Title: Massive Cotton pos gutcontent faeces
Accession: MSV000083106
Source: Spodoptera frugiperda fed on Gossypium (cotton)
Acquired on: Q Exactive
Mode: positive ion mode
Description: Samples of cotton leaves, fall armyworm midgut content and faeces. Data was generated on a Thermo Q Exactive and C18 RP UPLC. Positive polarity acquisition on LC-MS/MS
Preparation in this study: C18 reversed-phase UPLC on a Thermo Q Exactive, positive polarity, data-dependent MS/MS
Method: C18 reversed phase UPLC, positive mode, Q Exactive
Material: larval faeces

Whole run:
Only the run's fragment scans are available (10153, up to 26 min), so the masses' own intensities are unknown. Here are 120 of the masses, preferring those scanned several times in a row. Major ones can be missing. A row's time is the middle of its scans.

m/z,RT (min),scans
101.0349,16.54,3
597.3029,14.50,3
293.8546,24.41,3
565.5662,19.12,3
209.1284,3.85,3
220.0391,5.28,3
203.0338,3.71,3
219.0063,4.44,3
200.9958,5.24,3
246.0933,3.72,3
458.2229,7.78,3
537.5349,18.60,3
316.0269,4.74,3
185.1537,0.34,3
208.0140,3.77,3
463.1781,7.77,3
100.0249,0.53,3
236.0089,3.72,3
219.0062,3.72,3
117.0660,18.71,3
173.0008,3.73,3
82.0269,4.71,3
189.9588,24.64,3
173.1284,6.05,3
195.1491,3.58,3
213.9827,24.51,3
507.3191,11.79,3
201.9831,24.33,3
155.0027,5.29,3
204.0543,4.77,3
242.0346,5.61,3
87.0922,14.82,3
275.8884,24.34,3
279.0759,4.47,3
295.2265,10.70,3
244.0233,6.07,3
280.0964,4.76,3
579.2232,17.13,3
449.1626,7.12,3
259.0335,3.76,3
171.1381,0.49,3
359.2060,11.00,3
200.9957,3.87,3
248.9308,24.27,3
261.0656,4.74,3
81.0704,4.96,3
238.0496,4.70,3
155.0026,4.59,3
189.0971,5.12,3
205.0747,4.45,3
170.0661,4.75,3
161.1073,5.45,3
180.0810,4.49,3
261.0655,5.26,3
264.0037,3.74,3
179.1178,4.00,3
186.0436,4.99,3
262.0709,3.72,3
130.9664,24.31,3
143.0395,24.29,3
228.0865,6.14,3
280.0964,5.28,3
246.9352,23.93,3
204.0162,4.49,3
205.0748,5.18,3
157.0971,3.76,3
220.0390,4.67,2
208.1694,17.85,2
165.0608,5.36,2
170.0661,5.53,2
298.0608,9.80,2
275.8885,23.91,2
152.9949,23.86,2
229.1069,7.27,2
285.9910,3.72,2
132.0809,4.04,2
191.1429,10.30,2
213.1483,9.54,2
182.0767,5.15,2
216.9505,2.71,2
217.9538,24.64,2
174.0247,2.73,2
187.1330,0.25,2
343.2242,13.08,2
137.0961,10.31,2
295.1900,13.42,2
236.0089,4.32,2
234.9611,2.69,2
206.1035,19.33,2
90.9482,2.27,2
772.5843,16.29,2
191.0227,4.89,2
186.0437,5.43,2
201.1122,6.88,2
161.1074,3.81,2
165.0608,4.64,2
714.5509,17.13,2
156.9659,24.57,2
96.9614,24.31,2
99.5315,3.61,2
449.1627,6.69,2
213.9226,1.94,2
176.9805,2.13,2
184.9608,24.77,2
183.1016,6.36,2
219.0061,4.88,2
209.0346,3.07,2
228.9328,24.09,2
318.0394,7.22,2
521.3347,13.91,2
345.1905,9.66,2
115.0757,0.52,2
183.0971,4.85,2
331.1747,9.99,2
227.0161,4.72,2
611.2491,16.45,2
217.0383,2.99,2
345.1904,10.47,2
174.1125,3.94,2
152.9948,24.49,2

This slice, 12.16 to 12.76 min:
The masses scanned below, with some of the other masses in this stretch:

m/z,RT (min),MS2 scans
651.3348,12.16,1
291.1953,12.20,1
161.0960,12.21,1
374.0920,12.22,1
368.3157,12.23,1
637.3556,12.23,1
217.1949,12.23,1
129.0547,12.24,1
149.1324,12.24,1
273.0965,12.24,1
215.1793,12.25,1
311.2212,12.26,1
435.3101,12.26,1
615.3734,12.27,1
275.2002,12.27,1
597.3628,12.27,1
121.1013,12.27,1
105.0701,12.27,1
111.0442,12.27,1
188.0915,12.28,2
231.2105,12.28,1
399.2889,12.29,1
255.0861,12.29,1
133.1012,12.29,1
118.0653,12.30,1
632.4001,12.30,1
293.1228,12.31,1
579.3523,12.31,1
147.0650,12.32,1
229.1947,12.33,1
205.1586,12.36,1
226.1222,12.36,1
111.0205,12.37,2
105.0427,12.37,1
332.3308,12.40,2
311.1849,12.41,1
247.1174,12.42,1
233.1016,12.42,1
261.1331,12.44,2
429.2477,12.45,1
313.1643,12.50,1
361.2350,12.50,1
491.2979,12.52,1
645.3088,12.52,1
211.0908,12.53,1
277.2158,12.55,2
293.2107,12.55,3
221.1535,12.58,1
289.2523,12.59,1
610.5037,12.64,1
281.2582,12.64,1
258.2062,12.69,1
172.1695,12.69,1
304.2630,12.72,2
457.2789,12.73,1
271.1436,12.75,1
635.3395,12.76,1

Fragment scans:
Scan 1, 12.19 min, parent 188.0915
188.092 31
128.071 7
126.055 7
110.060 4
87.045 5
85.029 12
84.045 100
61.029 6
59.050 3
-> Peaks explained: 128.071 C6H10NO2+, 126.055 C6H8NO2+, 85.029 C4H5O2+, 84.045 C4H6NO+. Composition C8H14NO4+; not identified further. Estimated probability 1.00.
Possible structures for C8H15NO5 [M+H-H2O]+ (probability):
- 2-(Acetylamino)-2,6-Dideoxy-Alpha-Galactopyranose, CC(=O)NC1C(O)OC(C)C(O)C1O 0.26
- N-(3,4,5-trihydroxy-6-methyloxan-2-yl)acetamide, CC(=O)NC1OC(C)C(O)C(O)C1O 0.05
- other 0.69

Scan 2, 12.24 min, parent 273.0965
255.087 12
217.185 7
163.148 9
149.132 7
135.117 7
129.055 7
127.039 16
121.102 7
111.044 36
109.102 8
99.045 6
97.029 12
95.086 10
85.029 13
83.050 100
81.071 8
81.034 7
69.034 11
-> Assigned product ions: 127.039 C6H7O3+, 111.044 C6H7O2+, 85.029 C4H5O2+, 83.050 C5H7O+. Composition C12H17O7+; not identified further. Estimated probability 0.99.

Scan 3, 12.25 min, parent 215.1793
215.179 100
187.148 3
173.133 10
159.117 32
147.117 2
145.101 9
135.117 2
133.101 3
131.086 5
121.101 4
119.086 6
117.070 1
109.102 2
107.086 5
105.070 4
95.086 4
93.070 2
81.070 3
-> Peaks explained: 173.133 C13H17+, 159.117 C12H15+, 145.101 C11H13+. Composition C16H23+; not identified further. Estimated probability 1.00.

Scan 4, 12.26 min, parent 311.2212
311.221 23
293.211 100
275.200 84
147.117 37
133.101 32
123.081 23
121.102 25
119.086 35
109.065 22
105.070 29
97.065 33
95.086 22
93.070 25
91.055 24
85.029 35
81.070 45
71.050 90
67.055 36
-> Fragments: 293.211 C18H29O3+, 275.200 C18H27O2+, 81.070 C6H9+, 71.050 C4H7O+. Composition C18H31O4+; not identified further. Estimated probability 0.99.

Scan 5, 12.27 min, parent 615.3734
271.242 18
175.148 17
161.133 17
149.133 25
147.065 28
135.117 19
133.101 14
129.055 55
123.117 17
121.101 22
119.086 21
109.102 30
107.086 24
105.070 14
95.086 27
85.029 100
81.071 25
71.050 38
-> Assigned ions: 147.065 C6H11O4+, 129.055 C6H9O3+, 109.102 C8H13+, 95.086 C7H11+, 85.029 C4H5O2+, 71.050 C4H7O+. Ion C32H55O11+, likely [M+H]+ of C32H54O11; structure open. Estimated probability 0.82. Likely class: Prenol lipids.

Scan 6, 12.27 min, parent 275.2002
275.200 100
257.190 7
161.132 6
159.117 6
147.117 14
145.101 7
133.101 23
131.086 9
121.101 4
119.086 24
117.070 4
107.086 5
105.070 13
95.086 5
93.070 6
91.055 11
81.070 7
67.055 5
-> Assigned product ions: 147.117 C11H15+, 133.101 C10H13+, 119.086 C9H11+, 105.070 C8H9+. Composition C18H27O2+; not identified further. Estimated probability 1.00. Likely class: Fatty Acyls.

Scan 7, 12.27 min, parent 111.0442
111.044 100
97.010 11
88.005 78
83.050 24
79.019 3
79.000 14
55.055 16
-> Assigned ions: 83.050 C5H7O+, 55.055 C4H7+. Ion C6H7O2+, likely [M+H]+ of C6H6O2; structure open.

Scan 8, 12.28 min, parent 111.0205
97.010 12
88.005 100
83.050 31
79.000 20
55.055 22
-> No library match. No formula scored well.

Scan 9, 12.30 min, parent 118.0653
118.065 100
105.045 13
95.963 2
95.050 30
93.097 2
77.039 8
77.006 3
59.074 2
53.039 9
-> Ion formula probably C8H8N+.

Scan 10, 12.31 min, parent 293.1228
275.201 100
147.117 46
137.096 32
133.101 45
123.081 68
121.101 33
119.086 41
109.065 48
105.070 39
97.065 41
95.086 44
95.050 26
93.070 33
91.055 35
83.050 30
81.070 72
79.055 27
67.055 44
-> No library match. No formula scored well. Small ions: 123.081 C8H11O+, 109.065 C7H9O+, 95.086 C7H11+, 81.070 C6H9+, 67.055 C5H7+.

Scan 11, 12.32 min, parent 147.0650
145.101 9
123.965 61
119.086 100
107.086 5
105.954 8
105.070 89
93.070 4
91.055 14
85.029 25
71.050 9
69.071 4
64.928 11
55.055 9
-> Fragment formulas: 85.029 C4H5O2+, 71.050 C4H7O+, 55.055 C4H7+. Ion C6H11O4+, likely [M+H]+ of C6H10O4; structure open.

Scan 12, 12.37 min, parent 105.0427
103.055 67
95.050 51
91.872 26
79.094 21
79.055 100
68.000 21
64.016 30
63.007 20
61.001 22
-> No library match. No formula scored well.

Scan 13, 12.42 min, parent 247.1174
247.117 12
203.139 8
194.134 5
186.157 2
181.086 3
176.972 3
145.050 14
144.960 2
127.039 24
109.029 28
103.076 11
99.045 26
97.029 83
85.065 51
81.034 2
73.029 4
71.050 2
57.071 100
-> Assigned ions: 109.029 C6H5O2+, 97.029 C5H5O2+, 85.065 C5H9O+, 57.071 C4H9+. Composition C11H19O6+; not identified further. Estimated probability 1.00.

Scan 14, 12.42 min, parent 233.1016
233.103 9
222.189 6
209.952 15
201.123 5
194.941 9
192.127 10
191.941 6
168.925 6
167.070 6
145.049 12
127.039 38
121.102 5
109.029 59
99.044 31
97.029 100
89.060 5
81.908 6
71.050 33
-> Assigned ions: 127.039 C6H7O3+, 109.029 C6H5O2+, 97.029 C5H5O2+, 71.050 C4H7O+. Composition C10H17O6+; not identified further. Estimated probability 0.98.

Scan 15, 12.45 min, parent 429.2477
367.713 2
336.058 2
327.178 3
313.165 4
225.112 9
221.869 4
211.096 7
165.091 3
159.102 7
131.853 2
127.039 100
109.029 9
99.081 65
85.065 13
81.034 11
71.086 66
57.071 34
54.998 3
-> Assigned product ions: 127.039 C6H7O3+, 99.081 C6H11O+, 71.086 C5H11+, 57.071 C4H9+. Composition C22H37O8+; not identified further. Estimated probability 1.00. Likely class: Saccharolipids.

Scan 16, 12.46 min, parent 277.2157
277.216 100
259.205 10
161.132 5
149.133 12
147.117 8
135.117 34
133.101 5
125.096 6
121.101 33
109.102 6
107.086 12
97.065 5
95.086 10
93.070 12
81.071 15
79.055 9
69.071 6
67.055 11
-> Assigned ions: 149.133 C11H17+, 135.117 C10H15+, 121.101 C9H13+, 107.086 C8H11+, 93.070 C7H9+, 81.071 C6H9+. Composition C18H29O2+; not identified further. Estimated probability 1.00.

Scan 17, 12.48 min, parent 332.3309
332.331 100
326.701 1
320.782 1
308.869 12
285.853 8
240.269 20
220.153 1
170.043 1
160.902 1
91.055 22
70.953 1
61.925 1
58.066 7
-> Fragment formulas: 240.269 C16H34N+, 91.055 C7H7+, 58.066 C3H8N+. [M]+ of C23H42N: Benzyl-dimethyl-tetradecylammonium, CCCCCCCCCCCCCC[N+](C)(C)Cc1ccccc1, or an isomer much like it. Estimated probability 0.98. Likely class: Benzene and substituted derivatives.

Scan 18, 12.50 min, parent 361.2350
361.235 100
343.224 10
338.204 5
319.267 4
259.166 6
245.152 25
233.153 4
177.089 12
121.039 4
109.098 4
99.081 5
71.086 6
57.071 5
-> Fragment formulas: 245.152 C14H22NaO2+, 177.089 C9H14NaO2+. Ion formula probably C20H34NaO4+. Estimated probability 0.88.

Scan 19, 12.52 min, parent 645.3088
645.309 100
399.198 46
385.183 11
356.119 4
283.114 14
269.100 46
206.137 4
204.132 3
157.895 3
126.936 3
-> Fragments: 385.183 C17H30NaO8+, 269.100 C11H18NaO6+. Ion formula probably C29H50NaO14+.

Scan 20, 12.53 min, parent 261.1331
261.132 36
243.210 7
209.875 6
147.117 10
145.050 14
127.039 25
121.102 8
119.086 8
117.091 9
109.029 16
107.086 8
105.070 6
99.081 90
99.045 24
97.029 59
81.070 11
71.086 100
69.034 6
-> Peaks explained: 127.039 C6H7O3+, 99.081 C6H11O+, 97.029 C5H5O2+, 71.086 C5H11+. Composition C12H21O6+; not identified further. Estimated probability 1.00.

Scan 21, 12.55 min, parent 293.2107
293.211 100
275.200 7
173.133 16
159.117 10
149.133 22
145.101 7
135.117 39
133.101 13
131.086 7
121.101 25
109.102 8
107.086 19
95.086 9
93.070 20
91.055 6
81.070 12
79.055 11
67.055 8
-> Composition C18H29O3+; not identified further. Estimated probability 0.99.

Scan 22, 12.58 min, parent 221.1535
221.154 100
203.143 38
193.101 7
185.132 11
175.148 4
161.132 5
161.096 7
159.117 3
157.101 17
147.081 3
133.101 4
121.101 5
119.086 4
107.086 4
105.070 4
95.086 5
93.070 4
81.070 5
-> Assigned ions: 203.143 C14H19O+, 157.101 C12H13+. Ion C14H21O2+, likely [M+H]+ of C14H20O2; structure open. Estimated probability 0.84.

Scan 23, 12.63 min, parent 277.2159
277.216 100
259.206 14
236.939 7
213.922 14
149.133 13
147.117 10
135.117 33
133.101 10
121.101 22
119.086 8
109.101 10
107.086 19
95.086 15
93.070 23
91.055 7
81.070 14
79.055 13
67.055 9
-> Peaks explained: 135.117 C10H15+, 121.101 C9H13+, 93.070 C7H9+. Composition C18H29O2+; not identified further. Estimated probability 1.00.

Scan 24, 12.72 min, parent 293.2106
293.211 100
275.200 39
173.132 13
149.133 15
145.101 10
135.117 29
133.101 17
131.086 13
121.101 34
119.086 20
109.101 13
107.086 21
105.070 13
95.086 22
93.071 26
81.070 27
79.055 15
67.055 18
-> Fragments: 275.200 C18H27O2+, 135.117 C10H15+, 121.101 C9H13+, 81.070 C6H9+. Composition C18H29O3+; not identified further. Estimated probability 1.00.

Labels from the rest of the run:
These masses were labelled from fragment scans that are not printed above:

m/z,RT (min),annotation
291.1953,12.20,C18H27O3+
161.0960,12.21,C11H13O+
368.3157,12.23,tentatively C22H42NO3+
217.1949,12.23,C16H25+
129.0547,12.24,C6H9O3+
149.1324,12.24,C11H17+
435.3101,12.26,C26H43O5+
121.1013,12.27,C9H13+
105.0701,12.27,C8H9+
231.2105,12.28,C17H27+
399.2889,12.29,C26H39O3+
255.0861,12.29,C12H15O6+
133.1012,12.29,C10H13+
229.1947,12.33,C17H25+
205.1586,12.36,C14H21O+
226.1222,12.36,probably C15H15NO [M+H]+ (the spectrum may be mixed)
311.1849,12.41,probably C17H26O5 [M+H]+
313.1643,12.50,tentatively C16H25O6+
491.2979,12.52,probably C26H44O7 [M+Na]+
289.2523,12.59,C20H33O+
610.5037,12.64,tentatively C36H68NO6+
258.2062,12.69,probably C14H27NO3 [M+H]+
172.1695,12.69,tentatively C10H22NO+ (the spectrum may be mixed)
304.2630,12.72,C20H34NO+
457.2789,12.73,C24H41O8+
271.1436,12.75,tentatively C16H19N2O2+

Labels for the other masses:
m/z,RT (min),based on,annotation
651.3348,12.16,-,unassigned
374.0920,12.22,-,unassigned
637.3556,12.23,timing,probably [M+Na]+ of the molecule that gives 615.3734 (C32H54O11)
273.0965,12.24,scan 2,C12H17O7+
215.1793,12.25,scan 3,C16H23+
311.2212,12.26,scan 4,C18H31O4+
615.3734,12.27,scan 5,probably C32H54O11 [M+H]+
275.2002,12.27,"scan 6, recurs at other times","C18H27O2+ (perhaps background, or a peak's tail)"
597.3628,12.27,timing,probably [M+H-H2O]+ of the molecule that gives 615.3734 (C32H54O11)
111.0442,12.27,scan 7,probably C6H6O2 [M+H]+
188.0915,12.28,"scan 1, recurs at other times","C8H14NO4+ (perhaps background, or a peak's tail)"
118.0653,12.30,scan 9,tentatively C8H8N+
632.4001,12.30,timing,probably [M+NH4]+ of the molecule that gives 615.3734 (C32H54O11)
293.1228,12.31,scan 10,unassigned
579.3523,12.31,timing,probably [M+H-2H2O]+ of the molecule that gives 615.3734 (C32H54O11)
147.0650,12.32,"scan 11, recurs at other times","probably C6H10O4 [M+H]+ (perhaps background, or a peak's tail)"
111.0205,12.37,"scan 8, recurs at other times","unassigned (perhaps background, or a peak's tail)"
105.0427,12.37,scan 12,unassigned
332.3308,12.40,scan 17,"Benzyl-dimethyl-tetradecylammonium or an isomer, C23H42N [M]+, usually a lab contaminant"
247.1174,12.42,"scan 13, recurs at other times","C11H19O6+ (perhaps background, or a peak's tail)"
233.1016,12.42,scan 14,C10H17O6+
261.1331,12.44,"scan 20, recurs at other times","C12H21O6+ (perhaps background, or a peak's tail)"
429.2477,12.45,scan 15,C22H37O8+
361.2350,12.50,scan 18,tentatively C20H34NaO4+
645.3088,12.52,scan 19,tentatively C29H50NaO14+
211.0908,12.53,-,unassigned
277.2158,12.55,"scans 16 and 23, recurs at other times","C18H29O2+ (perhaps background, or a peak's tail)"
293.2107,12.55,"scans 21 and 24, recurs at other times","C18H29O3+ (perhaps background, or a peak's tail)"
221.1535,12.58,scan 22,probably C14H20O2 [M+H]+
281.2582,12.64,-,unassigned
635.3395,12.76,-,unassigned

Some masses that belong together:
- At 12.27 min, 5 masses probably come from one molecule, C32H54O11: 615.3734 [M+H]+, 637.3556 [M+Na]+, 632.4001 [M+NH4]+, 597.3628 [M+H-H2O]+ and 579.3523 [M+H-2H2O]+.